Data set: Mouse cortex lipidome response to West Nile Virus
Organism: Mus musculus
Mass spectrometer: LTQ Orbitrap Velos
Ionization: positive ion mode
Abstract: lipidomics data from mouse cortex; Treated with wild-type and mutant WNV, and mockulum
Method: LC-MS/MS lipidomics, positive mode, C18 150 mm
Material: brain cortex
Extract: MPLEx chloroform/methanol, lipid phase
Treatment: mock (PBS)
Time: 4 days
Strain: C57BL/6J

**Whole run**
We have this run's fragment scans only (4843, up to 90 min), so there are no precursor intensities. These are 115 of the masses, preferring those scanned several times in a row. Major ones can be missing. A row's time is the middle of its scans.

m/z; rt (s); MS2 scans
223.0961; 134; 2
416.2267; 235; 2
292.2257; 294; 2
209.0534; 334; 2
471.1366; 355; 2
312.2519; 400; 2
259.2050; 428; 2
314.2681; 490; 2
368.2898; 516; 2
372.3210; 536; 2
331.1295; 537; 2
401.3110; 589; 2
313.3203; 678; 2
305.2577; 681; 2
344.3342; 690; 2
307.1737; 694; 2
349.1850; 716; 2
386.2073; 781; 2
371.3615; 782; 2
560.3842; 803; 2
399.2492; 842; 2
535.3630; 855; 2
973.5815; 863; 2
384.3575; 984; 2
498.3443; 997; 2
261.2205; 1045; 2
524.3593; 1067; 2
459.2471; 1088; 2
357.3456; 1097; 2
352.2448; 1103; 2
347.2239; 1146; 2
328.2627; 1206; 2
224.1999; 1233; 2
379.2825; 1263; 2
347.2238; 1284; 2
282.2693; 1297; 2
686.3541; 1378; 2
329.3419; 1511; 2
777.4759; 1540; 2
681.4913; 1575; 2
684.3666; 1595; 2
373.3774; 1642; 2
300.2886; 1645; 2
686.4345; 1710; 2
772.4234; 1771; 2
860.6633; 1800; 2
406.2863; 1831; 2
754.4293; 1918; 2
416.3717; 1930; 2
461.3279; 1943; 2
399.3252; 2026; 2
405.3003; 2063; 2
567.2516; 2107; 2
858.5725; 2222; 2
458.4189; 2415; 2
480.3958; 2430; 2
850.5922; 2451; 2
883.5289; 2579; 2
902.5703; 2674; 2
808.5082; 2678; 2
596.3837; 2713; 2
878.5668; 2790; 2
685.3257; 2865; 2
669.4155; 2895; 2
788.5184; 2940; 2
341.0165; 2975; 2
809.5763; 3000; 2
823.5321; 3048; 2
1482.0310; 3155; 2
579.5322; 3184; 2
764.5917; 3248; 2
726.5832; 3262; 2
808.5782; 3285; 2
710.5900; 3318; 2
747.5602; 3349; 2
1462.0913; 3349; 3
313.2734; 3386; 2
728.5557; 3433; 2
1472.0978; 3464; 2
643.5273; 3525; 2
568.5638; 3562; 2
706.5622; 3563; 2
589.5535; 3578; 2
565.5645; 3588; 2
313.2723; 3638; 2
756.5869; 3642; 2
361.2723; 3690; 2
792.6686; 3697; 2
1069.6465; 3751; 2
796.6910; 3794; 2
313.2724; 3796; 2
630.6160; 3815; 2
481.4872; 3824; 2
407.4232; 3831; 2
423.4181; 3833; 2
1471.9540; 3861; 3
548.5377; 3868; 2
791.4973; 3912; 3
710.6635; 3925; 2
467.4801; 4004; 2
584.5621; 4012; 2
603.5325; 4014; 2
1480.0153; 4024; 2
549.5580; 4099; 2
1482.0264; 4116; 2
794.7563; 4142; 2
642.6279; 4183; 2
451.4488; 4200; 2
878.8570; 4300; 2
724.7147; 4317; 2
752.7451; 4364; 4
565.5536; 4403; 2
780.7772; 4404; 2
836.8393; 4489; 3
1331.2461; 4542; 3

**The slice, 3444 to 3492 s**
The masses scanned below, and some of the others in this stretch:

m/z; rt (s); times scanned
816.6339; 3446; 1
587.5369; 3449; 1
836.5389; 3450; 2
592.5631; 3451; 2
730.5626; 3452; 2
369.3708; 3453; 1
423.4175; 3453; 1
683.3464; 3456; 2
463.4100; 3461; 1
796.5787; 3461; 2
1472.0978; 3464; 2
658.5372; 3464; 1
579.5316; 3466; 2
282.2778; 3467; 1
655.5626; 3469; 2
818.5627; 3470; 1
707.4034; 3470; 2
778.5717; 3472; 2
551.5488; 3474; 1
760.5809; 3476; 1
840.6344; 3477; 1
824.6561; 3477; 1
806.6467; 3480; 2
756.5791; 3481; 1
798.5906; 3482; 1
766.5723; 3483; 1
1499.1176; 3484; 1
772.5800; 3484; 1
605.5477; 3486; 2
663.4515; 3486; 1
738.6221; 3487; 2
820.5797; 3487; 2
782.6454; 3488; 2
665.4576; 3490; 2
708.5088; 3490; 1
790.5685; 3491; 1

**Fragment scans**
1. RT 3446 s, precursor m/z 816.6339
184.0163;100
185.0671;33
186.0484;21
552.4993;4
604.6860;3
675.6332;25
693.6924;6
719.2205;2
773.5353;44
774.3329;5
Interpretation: Best ion formula, uncertain: C46H89NO8P+. What was isolated is the M+2 isotope of that ion.

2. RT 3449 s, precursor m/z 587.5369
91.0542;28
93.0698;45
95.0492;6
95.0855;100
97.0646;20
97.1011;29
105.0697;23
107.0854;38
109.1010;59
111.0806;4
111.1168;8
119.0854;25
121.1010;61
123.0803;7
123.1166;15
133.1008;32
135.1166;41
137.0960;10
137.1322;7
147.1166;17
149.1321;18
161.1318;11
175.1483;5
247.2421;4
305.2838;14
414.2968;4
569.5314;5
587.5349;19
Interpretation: Best ion formula, uncertain: C39H71O3+. (p = 0.71)

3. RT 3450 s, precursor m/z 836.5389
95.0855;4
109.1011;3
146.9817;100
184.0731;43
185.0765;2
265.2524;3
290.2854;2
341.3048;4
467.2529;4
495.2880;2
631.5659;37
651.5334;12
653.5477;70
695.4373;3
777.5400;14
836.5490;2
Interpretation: Best ion formula, uncertain: C46H79NO10P+. (p = 0.56)

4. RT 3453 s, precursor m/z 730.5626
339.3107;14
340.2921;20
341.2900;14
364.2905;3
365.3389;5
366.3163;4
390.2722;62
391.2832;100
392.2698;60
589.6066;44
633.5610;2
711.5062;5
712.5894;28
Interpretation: Best ion formula, uncertain: C41H79NO7P+. What was isolated is the M+2 isotope of that ion.

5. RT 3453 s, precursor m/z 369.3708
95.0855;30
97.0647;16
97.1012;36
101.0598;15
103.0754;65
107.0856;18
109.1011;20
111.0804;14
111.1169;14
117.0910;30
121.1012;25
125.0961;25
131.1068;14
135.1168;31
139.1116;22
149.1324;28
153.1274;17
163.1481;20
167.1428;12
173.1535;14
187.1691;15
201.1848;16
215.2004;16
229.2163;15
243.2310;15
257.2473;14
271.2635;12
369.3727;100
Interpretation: Best ion formula, uncertain: C24H49O2+. (p = 0.89)

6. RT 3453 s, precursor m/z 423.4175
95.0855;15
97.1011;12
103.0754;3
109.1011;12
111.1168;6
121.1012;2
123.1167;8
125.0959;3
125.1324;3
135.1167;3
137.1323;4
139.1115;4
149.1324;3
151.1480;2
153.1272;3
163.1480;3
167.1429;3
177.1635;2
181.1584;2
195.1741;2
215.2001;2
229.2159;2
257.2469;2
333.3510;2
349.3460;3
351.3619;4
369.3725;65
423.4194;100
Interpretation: Low-mass fragments fit 123.1167 C9H15+, 111.1168 C8H15+, 109.1011 C8H13+, 97.1011 C7H13+, 95.0855 C7H11+. Tentative formulas, best first: C28H55O2+ 0.86.

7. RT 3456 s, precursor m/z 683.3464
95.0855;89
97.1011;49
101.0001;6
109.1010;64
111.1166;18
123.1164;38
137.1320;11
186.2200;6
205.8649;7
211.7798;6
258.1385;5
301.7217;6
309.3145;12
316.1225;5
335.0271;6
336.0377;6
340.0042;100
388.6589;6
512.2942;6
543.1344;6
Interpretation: Low-mass fragments fit 123.1164 C9H15+, 111.1166 C8H15+, 109.1010 C8H13+, 97.1011 C7H13+, 95.0855 C7H11+.

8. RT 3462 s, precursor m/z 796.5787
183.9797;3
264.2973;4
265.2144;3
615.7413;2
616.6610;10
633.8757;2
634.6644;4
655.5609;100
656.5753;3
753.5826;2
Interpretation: Level 3: PE 40:4 | C45H82NO8P | [M+H]+.

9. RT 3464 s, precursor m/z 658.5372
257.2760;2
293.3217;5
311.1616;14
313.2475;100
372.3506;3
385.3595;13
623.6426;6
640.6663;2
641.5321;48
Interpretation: Best ion formula, uncertain: C41H72NO5+. A better scan would help confirm this. Much of the strong signal is not assigned to this ion.

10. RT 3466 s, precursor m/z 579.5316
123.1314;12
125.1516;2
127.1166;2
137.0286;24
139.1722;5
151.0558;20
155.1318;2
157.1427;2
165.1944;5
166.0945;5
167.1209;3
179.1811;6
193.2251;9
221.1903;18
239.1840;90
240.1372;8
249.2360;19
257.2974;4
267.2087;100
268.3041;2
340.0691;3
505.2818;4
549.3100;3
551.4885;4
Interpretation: Ion formula C37H71O4+; adduct and structure open. A better scan would help confirm this.

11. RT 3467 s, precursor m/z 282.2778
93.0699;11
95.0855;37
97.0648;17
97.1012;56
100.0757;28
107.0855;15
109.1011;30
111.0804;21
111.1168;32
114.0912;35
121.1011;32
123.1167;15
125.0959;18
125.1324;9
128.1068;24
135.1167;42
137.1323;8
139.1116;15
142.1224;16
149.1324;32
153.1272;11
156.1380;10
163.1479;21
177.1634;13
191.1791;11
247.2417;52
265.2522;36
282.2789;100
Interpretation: Losses from the precursor: NH3 to 265.2522, H2O + NH3 to 247.2417. A weak lead: FA 18:1 amide, C18H35NO, [M+H]+. (p = 0.51)

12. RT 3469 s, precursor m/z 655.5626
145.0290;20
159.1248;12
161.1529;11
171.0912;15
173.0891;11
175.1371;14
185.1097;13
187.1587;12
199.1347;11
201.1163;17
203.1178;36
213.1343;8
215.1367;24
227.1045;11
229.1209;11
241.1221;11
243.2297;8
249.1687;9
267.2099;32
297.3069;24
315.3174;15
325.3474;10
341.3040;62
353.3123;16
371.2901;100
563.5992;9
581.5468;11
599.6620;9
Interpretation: Ion formula C43H75O4+; adduct and structure open. A better scan would help confirm this. Much of the strong signal is not assigned to this ion.

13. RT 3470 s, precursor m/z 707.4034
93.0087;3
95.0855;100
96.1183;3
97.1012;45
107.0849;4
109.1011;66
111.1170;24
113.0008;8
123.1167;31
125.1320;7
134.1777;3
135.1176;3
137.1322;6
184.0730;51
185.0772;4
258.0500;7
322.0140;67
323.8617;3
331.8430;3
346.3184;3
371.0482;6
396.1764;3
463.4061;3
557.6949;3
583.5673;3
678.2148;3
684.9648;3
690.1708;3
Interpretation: Low-mass fragments fit 123.1167 C9H15+, 111.1170 C8H15+, 109.1011 C8H13+, 97.1012 C7H13+, 95.0855 C7H11+.

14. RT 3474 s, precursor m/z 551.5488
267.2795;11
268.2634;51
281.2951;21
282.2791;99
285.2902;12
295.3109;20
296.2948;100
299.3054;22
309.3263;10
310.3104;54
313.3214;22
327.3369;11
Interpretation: Tentatively N-[2-(hexadecanoylamino)ethyl]heptadecanamide, CCCCCCCCCCCCCCCCC(=O)NCCNC(=O)CCCCCCCCCCCCCCC or a related isomer (C35H70N2O2, [M+H]+). (p = 0.57) Class: Fatty Acyls.

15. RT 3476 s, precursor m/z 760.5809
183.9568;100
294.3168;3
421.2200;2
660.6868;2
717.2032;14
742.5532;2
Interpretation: Ion formula C42H83NO8P+; adduct and structure open. A better scan would help confirm this.

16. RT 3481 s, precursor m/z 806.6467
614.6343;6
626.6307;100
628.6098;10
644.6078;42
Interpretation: Ion formula C48H88NO8+; adduct and structure open. A better scan would help confirm this.

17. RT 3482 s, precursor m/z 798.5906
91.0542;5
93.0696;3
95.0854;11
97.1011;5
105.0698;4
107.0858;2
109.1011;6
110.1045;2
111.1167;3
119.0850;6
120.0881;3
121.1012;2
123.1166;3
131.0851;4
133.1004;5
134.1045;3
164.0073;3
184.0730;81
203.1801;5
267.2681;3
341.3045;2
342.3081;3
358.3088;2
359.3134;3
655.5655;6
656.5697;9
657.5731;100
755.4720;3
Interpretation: Losses from the precursor: C2H8NO4P to 657.5731. Low-mass fragments fit 119.0850 C9H11+, 109.1011 C8H13+, 95.0854 C7H11+, 91.0542 C7H7+.

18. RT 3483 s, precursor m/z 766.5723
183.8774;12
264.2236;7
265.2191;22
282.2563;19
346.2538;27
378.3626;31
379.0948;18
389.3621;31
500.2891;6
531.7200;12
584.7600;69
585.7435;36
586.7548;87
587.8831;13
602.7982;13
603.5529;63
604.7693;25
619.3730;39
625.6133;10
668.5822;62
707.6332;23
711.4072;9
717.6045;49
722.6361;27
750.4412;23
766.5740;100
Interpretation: Best ion formula, uncertain: C44H81NO7P+.

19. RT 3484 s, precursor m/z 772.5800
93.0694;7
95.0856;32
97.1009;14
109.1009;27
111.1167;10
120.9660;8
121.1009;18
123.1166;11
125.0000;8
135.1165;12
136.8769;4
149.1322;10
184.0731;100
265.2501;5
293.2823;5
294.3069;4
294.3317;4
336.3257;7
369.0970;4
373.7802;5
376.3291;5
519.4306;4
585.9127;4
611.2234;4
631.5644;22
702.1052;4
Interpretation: Losses from the precursor: C2H8NO4P to 631.5644. Best ion formula, uncertain: C43H83NO8P+. A better scan would help confirm this. (p = 0.83)

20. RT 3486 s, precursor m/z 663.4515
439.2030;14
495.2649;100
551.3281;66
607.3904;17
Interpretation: Losses from the precursor: C4H8 to 607.3904. Likely Tris(2,4-di-tert-butylphenyl)phosphate, CC(C)(C)c1ccc(OP(=O)(Oc2ccc(C(C)(C)C)cc2C(C)(C)C)Oc2ccc(C(C)(C)C)cc2C(C)(C)C)c(C(C)(C)C)c1 (C42H63O4P, [M+H]+). (p = 0.80). Class: Organic phosphoric acids and derivatives.
Structure candidates for C42H63O4P [M+H]+, most likely first:
Tris(2,4-di-tert-butylphenyl)phosphate, CC(C)(C)c1ccc(OP(=O)(Oc2ccc(C(C)(C)C)cc2C(C)(C)C)Oc2ccc(C(C)(C)C)cc2C(C)(C)C)c(C(C)(C)C)c1 80%
tris(3,5-ditert-butylphenyl) phosphate, CC(C)(C)c1cc(OP(=O)(Oc2cc(C(C)(C)C)cc(C(C)(C)C)c2)Oc2cc(C(C)(C)C)cc(C(C)(C)C)c2)cc(C(C)(C)C)c1 4%
other 16%

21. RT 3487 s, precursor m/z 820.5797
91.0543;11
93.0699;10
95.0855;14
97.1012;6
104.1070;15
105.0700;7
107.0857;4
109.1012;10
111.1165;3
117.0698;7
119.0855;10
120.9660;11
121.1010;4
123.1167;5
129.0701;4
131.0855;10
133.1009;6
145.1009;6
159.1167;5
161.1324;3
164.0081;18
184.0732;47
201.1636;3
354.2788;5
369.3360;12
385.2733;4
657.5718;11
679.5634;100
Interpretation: Losses from the precursor: C2H8NO4P to 679.5634. Ion formula C47H83NO8P+; adduct and structure open. (p = 0.98)

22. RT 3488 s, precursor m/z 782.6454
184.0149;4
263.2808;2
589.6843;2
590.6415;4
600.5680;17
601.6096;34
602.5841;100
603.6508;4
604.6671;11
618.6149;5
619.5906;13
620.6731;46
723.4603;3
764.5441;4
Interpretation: Losses from the precursor: C6H12O6 to 602.5841. A weak lead: HexCer 40:2;O2, C46H87NO8, [M+H]+. (p = 0.51)

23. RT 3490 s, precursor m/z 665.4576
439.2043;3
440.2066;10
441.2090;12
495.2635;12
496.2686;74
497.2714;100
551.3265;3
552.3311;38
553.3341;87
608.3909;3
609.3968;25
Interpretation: Losses from the precursor: C4H8 to 609.3968. Best ion formula, uncertain: C42H64O4P+. What was isolated is the M+2 isotope of that ion.

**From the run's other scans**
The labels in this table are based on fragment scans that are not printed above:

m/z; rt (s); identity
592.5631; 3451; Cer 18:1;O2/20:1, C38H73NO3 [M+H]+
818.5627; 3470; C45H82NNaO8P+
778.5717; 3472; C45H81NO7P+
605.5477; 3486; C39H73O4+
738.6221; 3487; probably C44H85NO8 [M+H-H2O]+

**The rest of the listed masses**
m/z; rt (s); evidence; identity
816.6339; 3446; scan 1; perhaps an isotope peak of C46H89NO8P+
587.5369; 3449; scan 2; tentatively C39H71O3+
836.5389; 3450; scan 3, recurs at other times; tentatively C46H79NO10P+ (perhaps background, or a peak's tail)
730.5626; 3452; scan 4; perhaps an isotope peak of C41H79NO7P+
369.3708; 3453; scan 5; tentatively C24H49O2+
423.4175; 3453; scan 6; unknown
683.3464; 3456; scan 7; unknown
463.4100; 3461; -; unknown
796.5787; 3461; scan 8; PE 40:4, C45H82NO8P [M+H]+
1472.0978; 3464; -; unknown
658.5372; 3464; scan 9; tentatively C41H72NO5+ (the spectrum may be mixed)
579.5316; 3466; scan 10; probably C37H71O4+
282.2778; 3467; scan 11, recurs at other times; tentatively FA 18:1 amide, C18H35NO [M+H]+, usually a lab contaminant (perhaps background, or a peak's tail)
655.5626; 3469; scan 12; probably C43H75O4+ (the spectrum may be mixed)
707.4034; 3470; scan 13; unknown
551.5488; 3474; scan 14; tentatively N-[2-(hexadecanoylamino)ethyl]heptadecanamide or an isomer, C35H70N2O2 [M+H]+, usually a lab contaminant
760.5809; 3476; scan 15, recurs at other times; probably C42H83NO8P+ (perhaps background, or a peak's tail)
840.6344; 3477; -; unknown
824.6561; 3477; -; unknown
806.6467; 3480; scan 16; probably C48H88NO8+
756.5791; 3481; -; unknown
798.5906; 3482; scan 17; unknown
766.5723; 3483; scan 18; tentatively C44H81NO7P+
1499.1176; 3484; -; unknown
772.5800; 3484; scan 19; tentatively C43H83NO8P+
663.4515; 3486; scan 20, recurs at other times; likely Tris(2,4-di-tert-butylphenyl)phosphate, C42H63O4P [M+H]+, usually a lab contaminant (perhaps background, or a peak's tail)
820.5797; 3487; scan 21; C47H83NO8P+
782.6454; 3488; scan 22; tentatively HexCer 40:2;O2, C46H87NO8 [M+H]+
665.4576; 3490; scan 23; perhaps an isotope peak of C42H64O4P+
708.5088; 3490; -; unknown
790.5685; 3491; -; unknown